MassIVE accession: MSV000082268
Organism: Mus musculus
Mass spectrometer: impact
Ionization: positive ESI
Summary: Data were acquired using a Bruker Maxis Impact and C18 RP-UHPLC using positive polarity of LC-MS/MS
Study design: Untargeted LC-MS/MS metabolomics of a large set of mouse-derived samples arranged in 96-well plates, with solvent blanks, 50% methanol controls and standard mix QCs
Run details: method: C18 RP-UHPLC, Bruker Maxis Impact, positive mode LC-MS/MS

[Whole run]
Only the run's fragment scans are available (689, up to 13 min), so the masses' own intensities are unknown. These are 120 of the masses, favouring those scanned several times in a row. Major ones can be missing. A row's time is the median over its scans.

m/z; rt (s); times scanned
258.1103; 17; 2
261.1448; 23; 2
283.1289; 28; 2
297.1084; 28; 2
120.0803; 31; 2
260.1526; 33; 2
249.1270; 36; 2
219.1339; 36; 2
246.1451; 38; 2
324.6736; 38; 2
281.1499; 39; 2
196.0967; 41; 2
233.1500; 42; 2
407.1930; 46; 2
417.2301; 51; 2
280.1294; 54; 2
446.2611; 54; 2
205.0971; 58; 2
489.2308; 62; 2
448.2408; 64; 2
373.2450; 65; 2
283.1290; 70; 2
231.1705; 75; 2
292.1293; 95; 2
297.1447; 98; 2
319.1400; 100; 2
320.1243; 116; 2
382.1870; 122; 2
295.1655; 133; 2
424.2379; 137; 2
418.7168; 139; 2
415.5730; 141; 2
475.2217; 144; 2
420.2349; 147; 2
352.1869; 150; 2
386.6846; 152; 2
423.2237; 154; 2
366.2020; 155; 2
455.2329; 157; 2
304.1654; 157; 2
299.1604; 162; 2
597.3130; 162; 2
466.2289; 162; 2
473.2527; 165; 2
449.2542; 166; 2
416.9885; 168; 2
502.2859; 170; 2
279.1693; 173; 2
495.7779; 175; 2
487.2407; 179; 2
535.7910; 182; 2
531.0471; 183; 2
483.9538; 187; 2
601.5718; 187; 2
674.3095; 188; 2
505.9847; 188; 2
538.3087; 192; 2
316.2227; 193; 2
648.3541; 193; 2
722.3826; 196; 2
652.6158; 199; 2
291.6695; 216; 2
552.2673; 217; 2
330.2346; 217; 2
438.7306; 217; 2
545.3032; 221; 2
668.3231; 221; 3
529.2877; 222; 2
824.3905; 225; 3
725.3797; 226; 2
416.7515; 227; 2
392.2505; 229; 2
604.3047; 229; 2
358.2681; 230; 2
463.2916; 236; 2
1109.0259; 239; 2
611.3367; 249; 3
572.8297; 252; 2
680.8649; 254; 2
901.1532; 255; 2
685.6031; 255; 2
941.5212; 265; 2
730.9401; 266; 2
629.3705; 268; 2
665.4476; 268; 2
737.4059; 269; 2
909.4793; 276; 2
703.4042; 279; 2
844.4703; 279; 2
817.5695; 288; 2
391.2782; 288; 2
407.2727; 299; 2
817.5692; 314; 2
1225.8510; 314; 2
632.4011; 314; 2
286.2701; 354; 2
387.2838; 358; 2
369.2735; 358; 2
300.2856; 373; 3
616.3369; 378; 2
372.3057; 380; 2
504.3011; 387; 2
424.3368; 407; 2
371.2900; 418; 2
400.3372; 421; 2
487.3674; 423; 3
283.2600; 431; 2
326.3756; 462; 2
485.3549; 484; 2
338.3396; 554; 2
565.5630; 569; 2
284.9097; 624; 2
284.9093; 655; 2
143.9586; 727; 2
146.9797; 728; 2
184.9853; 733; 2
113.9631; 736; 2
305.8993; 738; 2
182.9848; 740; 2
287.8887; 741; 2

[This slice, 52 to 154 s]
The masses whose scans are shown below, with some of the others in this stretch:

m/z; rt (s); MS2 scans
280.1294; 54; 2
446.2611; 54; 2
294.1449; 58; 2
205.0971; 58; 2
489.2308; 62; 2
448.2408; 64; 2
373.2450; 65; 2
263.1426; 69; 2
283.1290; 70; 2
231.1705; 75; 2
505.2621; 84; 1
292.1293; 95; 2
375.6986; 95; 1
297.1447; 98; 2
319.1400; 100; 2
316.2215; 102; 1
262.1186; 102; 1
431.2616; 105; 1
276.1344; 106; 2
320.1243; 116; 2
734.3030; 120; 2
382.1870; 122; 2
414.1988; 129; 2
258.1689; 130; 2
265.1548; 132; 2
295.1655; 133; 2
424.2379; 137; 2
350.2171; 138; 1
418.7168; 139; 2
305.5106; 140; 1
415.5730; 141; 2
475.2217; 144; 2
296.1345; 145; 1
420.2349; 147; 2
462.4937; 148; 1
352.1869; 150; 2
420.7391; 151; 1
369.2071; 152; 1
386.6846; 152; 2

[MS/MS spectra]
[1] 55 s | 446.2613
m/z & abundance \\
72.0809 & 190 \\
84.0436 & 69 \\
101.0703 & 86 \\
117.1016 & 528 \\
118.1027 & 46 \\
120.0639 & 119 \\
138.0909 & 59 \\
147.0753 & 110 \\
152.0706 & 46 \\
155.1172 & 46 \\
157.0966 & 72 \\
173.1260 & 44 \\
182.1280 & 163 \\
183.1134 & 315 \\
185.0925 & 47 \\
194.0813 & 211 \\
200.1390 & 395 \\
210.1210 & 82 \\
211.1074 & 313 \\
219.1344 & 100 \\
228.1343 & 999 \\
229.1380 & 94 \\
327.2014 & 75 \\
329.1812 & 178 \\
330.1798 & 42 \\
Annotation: C19H36N5O7+; most likely C19H35N5O7 as [M+H]+. No structure assigned.
Peaks:
72.0809 = C4H10N+
84.0436 = C4H6NO+
101.0703 = C4H9N2O+
117.1016 = C5H13N2O+
138.0909 = C8H12NO+
147.0753 = C5H11N2O3+
152.0706 = C8H10NO2+
155.1172 = C8H15N2O+
157.0966 = C7H13N2O2+
182.1280 = C9H16N3O+
185.0925 = C8H13N2O3+
194.0813 = C10H12NO3+
200.1390 = C9H18N3O2+
211.1074 = C10H15N2O3+
219.1344 = C9H19N2O4+
228.1343 = C10H18N3O3+
327.2014 = C15H27N4O4+
329.1812 = C14H25N4O5+
330.1798 = C18H24N3O3+
Candidates for C19H35N5O7 [M+H]+, with the chance of each:
CC(C)C(N)C(=O)NC(CCC(N)=O)C(=O)NC(C(=O)NC(C(=O)O)C(C)O)C(C)C (in silico) (0.19)
something else (0.81)

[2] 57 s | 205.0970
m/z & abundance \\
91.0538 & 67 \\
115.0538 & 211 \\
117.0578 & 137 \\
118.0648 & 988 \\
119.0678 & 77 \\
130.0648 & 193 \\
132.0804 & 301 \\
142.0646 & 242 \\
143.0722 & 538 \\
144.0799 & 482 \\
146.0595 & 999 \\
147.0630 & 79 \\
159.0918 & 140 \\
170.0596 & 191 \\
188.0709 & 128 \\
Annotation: Neutral formula C11H12N2O2 ([M+H]+); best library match Tryptophan, SMILES NC(Cc1c[nH]c2ccccc12)C(=O)O. Belongs to Organoheterocyclic compounds > Indoles and derivatives.
Peaks:
91.0538 = C7H7+
115.0538 = C9H7+
117.0578 = C8H7N+•
118.0648 = C8H8N+
130.0648 = C9H8N+ indolylmethyl (quinolinium)
132.0804 = C9H10N+
142.0646 = C10H8N+
143.0722 = C10H9N+•
144.0799 = C10H10N+
146.0595 = C9H8NO+
159.0918 = C10H11N2+ tryptophan immonium
170.0596 = C11H8NO+
188.0709 = C11H10NO2+

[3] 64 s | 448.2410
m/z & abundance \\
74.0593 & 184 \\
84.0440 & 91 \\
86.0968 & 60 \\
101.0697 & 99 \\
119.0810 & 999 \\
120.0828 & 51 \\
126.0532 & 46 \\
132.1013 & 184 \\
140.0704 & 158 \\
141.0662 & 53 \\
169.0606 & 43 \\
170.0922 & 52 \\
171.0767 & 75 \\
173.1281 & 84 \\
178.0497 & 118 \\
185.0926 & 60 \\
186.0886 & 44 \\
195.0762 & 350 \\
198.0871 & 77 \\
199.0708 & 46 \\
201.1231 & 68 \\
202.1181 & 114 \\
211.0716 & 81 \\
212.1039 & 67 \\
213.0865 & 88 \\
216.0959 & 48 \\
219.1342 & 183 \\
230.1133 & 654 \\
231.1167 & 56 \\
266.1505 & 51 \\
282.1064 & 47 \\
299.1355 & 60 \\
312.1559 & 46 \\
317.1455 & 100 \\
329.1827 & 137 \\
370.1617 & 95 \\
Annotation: C18H34N5O8+; most likely C18H33N5O8 as [M+H]+. No structure assigned.
Peaks:
74.0593 = C3H8NO+
84.0440 = C4H6NO+
86.0968 = C5H12N+
101.0697 = C4H9N2O+
119.0810 = C4H11N2O2+
132.1013 = C6H14NO2+
140.0704 = C7H10NO2+
141.0662 = C6H9N2O2+
169.0606 = C7H9N2O3+
170.0922 = C7H12N3O2+
171.0767 = C7H11N2O3+
173.1281 = C8H17N2O2+
178.0497 = C9H8NO3+
195.0762 = C9H11N2O3+
198.0871 = C8H12N3O3+
199.0708 = C8H11N2O4+
201.1231 = C9H17N2O3+
202.1181 = C8H16N3O3+
211.0716 = C9H11N2O4+
213.0865 = C9H13N2O4+
216.0959 = C8H14N3O4+
219.1342 = C9H19N2O4+
230.1133 = C9H16N3O4+
317.1455 = C12H21N4O6+
Candidates for C18H33N5O8 [M+H]+, with the chance of each:
CC(C)CC(NC(=O)C(CO)NC(=O)C(CCC(N)=O)NC(=O)C(N)C(C)O)C(=O)O (in silico) (0.15)
CCC(C)C(NC(=O)C(CO)NC(=O)C(CCC(N)=O)NC(=O)C(N)C(C)O)C(=O)O (in silico) (0.05)
something else (0.80)

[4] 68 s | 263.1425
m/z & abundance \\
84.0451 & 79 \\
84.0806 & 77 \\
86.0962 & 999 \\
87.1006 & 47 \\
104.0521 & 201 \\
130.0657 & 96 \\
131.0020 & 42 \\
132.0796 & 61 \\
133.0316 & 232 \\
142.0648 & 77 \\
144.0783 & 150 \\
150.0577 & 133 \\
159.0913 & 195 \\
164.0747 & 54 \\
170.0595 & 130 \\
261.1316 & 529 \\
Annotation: C11H23N2O3S+; most likely C11H22N2O3S as [M+H]+. No structure assigned. Likely class: Carboxylic acids and derivatives.
Peaks:
84.0806 = C5H10N+
86.0962 = C5H12N+
104.0521 = C4H10NS+
132.0796 = C9H10N+
133.0316 = C5H9O2S+
142.0648 = C10H8N+
150.0577 = C5H12NO2S+
159.0913 = C10H11N2+

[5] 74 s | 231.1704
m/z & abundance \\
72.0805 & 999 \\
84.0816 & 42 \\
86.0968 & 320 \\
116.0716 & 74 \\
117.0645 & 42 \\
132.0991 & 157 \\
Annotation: C11H23N2O3+; most likely C11H22N2O3 as [M+H]+. No structure assigned. Likely class: Carboxylic acids and derivatives.
Peaks:
72.0805 = C4H10N+
86.0968 = C5H12N+
117.0645 = C4H9N2O2+
Candidates for C11H22N2O3 [M+H]+, with the chance of each:
Valylleucine, CC(C)CC(NC(=O)C(N)C(C)C)C(=O)O (0.08)
ValylIsoleucine, CCC(C)C(NC(=O)C(N)C(C)C)C(=O)O (0.05)
something else (0.87)

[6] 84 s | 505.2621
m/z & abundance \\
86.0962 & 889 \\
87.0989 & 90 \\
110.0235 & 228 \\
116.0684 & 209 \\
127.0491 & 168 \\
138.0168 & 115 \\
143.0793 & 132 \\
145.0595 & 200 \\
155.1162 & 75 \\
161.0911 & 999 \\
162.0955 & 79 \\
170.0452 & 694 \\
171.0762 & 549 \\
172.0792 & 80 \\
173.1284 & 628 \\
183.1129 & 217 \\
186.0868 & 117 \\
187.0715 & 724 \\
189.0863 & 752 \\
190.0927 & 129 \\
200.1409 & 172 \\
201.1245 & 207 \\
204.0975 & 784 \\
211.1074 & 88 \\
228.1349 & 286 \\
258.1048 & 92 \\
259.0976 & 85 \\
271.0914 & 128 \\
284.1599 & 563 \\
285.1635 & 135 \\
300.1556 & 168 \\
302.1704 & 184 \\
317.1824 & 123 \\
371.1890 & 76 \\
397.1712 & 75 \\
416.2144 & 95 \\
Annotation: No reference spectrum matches. Formula: undetermined. Low-mass fragments fit 161.0911 C6H13N2O3+, 145.0595 C5H9N2O3+, 127.0491 C5H7N2O2+, 110.0235 C5H4NO2+, 86.0962 C5H12N+. Possible markers: 86.0962 (leucine or isoleucine immonium).

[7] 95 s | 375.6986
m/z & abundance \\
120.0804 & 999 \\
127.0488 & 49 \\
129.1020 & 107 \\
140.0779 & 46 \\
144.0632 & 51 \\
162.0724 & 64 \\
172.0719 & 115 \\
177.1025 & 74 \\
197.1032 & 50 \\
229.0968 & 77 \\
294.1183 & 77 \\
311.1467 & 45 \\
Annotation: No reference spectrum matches. Formula: undetermined.

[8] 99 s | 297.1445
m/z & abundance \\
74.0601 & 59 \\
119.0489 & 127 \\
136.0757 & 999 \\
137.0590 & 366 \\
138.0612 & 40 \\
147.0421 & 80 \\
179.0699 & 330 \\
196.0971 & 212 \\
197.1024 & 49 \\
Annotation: The ion is C14H21N2O5+. Likely class: Carboxylic acids and derivatives.
Peaks:
74.0601 = C3H8NO+
119.0489 = C8H7O+
136.0757 = C8H10NO+
137.0590 = C8H9O2+
179.0699 = C10H11O3+
196.0971 = C10H14NO3+

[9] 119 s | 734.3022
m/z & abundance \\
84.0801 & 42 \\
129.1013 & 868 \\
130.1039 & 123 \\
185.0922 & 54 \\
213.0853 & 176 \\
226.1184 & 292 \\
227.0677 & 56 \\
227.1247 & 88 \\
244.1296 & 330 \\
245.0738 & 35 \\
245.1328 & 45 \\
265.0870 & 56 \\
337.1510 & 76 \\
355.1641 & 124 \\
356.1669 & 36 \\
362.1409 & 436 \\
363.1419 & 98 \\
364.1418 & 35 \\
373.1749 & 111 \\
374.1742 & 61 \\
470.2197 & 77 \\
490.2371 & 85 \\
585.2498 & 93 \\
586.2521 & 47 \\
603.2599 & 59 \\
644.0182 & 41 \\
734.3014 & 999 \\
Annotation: C29H48N7O13S+; most likely C29H47N7O13S as [M+H]+. No structure assigned.
Peaks:
84.0801 = C5H10N+
185.0922 = C8H13N2O3+
213.0853 = C9H13N2O4+
226.1184 = C10H16N3O3+
245.0738 = C13H13N2OS+
734.3014 = C29H48N7O13S+ precursor

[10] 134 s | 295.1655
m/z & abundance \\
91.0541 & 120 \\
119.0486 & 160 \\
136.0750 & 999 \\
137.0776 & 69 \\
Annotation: [M+H]+, C15H22N2O4, CC(C)CC(NC(=O)C(N)Cc1ccc(O)cc1)C(=O)O, H-Tyr-Leu-OH [level 2] The isomer H-Tyr-Ile-OH (CCC(C)C(NC(=O)C(N)Cc1ccc(O)cc1)C(=O)O) fits about as well. Compound class: Organic acids and derivatives / Carboxylic acids and derivatives.
Peaks:
91.0541 = C7H7+
119.0486 = C8H7O+
136.0750 = C8H10NO+

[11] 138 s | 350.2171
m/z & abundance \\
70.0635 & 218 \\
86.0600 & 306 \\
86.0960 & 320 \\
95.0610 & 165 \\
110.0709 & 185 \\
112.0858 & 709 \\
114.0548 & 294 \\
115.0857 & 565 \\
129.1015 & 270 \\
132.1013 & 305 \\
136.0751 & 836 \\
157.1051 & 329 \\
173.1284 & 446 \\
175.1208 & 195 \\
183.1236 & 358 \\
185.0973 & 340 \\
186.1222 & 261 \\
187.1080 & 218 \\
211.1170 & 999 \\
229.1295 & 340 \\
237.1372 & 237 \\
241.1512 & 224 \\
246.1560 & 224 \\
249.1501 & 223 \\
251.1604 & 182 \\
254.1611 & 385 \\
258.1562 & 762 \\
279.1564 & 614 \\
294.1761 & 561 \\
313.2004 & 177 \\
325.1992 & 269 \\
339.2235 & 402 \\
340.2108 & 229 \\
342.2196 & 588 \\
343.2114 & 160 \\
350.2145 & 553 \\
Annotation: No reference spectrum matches. Formula: undetermined. Low-mass fragments fit 115.0857 C5H11N2O+, 114.0548 C5H8NO2+, 112.0858 C5H10N3+, 86.0960 C5H12N+, 86.0600 C4H8NO+. Possible markers: 86.0960 (leucine or isoleucine immonium).

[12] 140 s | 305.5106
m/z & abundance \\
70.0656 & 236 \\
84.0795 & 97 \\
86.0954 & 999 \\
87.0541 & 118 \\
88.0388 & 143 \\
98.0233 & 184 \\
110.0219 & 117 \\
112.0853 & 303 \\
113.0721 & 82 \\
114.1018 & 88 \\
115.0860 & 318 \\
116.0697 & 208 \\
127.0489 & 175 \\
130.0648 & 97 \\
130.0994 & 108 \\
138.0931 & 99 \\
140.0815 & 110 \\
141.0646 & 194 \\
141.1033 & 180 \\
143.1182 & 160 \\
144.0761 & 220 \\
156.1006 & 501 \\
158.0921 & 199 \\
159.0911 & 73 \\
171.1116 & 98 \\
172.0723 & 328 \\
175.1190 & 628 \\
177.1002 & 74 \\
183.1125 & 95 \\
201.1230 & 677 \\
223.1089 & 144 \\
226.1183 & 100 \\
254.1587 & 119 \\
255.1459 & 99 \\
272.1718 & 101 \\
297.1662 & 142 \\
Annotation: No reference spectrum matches. Formula: undetermined. Low-mass fragments fit 98.0233 C4H4NO2+, 88.0388 C3H6NO2+, 87.0541 C3H7N2O+, 86.0954 C5H12N+, 70.0656 C4H8N+. Possible markers: 86.0954 (leucine or isoleucine immonium), 70.0656 (proline immonium).

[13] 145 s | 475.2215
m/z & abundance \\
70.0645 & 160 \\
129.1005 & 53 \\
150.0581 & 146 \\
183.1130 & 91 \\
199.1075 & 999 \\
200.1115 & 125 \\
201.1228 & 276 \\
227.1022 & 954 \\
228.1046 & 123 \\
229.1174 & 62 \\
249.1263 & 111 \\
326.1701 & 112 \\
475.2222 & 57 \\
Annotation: C20H35N4O7S+; most likely C20H34N4O7S as [M+H]+. No structure assigned. Likely class: Polypeptides.
Peaks:
70.0645 = C4H8N+
150.0581 = C5H12NO2S+
183.1130 = C9H15N2O2+
199.1075 = C9H15N2O3+
201.1228 = C9H17N2O3+
227.1022 = C10H15N2O4+
229.1174 = C10H17N2O4+
326.1701 = C15H24N3O5+
475.2222 = C20H35N4O7S+ precursor
Candidates for C20H34N4O7S [M+H]+, with the chance of each:
CSCCC(NC(=O)C(NC(=O)C(CCC(=O)O)NC(=O)C1CCCN1)C(C)C)C(=O)O (in silico) (0.23)
something else (0.77)

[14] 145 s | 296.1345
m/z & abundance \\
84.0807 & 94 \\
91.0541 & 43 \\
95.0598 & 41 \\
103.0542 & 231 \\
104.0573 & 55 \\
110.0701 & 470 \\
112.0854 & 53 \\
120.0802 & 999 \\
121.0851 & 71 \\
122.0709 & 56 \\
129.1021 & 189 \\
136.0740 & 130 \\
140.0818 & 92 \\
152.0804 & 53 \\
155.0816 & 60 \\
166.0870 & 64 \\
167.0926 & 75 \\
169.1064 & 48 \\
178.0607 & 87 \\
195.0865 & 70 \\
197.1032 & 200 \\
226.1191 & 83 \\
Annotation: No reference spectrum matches. Candidate ion formulas, none certain: C12H18N5O4+, score 0.23. Low-mass fragments fit 152.0804 C7H10N3O+, 110.0701 C5H8N3+, 84.0807 C5H10N+. Possible markers: 110.0701 (histidine immonium).

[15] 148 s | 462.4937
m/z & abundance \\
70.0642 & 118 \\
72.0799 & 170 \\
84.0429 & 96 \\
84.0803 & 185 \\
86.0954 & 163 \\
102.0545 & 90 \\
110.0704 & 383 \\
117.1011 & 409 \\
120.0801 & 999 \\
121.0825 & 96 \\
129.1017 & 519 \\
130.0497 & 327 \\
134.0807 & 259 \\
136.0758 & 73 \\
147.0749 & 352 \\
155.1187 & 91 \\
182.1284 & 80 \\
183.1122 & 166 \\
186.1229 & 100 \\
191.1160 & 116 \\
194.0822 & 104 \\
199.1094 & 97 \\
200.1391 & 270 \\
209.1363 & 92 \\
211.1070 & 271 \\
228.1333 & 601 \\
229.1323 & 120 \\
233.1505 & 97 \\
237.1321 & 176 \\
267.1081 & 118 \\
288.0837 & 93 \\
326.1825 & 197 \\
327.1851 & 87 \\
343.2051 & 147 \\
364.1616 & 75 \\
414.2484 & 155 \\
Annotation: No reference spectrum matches. Formula: undetermined. Low-mass fragments fit 136.0758 C8H10NO+, 134.0807 C5H12NO3+, 130.0497 C5H8NO3+, 117.1011 C5H13N2O+, 110.0704 C5H8N3+, 102.0545 C4H8NO2+, 86.0954 C5H12N+, 84.0803 C5H10N+, 72.0799 C4H10N+, 70.0642 C4H8N+. Possible markers: 110.0704 (histidine immonium), 86.0954 (leucine or isoleucine immonium), 84.0803 (lysine or pipecolate immonium).

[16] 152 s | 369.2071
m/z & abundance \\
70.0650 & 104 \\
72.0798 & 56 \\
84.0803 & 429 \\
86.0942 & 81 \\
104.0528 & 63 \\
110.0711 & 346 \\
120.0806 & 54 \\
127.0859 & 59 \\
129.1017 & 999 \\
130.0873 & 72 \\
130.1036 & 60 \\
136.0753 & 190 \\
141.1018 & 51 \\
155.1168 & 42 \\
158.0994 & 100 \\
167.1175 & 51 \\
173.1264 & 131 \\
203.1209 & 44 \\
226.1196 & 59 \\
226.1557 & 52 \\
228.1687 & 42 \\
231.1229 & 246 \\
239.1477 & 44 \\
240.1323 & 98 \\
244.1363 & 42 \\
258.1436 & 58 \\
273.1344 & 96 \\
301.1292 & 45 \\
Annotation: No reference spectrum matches. Formula: undetermined. Low-mass fragments fit 167.1175 C9H15N2O+, 136.0753 C8H10NO+, 84.0803 C5H10N+, 72.0798 C4H10N+, 70.0650 C4H8N+. Possible markers: 136.0753 (tyrosine immonium), 84.0803 (lysine or pipecolate immonium).

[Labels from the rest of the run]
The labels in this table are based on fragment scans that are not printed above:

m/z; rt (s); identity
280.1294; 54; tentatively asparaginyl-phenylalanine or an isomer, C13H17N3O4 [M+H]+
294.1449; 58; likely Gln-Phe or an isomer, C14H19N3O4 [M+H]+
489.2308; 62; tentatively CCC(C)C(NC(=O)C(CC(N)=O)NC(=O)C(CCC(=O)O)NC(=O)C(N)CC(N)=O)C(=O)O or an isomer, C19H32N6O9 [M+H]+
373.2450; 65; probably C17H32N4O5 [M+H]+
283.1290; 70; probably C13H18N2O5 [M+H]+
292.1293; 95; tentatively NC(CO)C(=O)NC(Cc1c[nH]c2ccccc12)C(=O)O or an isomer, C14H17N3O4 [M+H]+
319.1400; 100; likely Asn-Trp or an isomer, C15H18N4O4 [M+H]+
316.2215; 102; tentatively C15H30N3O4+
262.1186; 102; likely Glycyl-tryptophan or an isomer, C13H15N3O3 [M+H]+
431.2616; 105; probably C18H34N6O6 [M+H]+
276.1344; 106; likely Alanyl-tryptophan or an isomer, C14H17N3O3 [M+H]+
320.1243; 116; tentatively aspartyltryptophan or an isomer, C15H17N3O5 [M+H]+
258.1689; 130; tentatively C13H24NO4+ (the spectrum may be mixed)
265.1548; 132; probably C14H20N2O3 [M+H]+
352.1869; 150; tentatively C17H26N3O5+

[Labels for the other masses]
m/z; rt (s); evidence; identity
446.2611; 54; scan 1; probably C19H35N5O7 [M+H]+
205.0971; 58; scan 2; putatively Tryptophan, C11H12N2O2 [M+H]+
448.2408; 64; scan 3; probably C18H33N5O8 [M+H]+
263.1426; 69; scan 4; probably C11H22N2O3S [M+H]+
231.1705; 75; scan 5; probably C11H22N2O3 [M+H]+
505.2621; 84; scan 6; unlabelled
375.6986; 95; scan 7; unlabelled
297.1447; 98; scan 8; C14H21N2O5+
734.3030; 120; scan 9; probably C29H47N7O13S [M+H]+
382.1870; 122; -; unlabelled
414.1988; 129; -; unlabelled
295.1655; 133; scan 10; putatively H-Tyr-Leu-OH or an isomer, C15H22N2O4 [M+H]+
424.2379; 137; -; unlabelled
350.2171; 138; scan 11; unlabelled
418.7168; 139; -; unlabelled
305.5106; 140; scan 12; unlabelled
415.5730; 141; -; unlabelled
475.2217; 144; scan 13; probably C20H34N4O7S [M+H]+
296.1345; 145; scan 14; unlabelled
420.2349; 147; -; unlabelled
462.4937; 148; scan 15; unlabelled
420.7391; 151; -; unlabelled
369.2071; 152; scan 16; unlabelled
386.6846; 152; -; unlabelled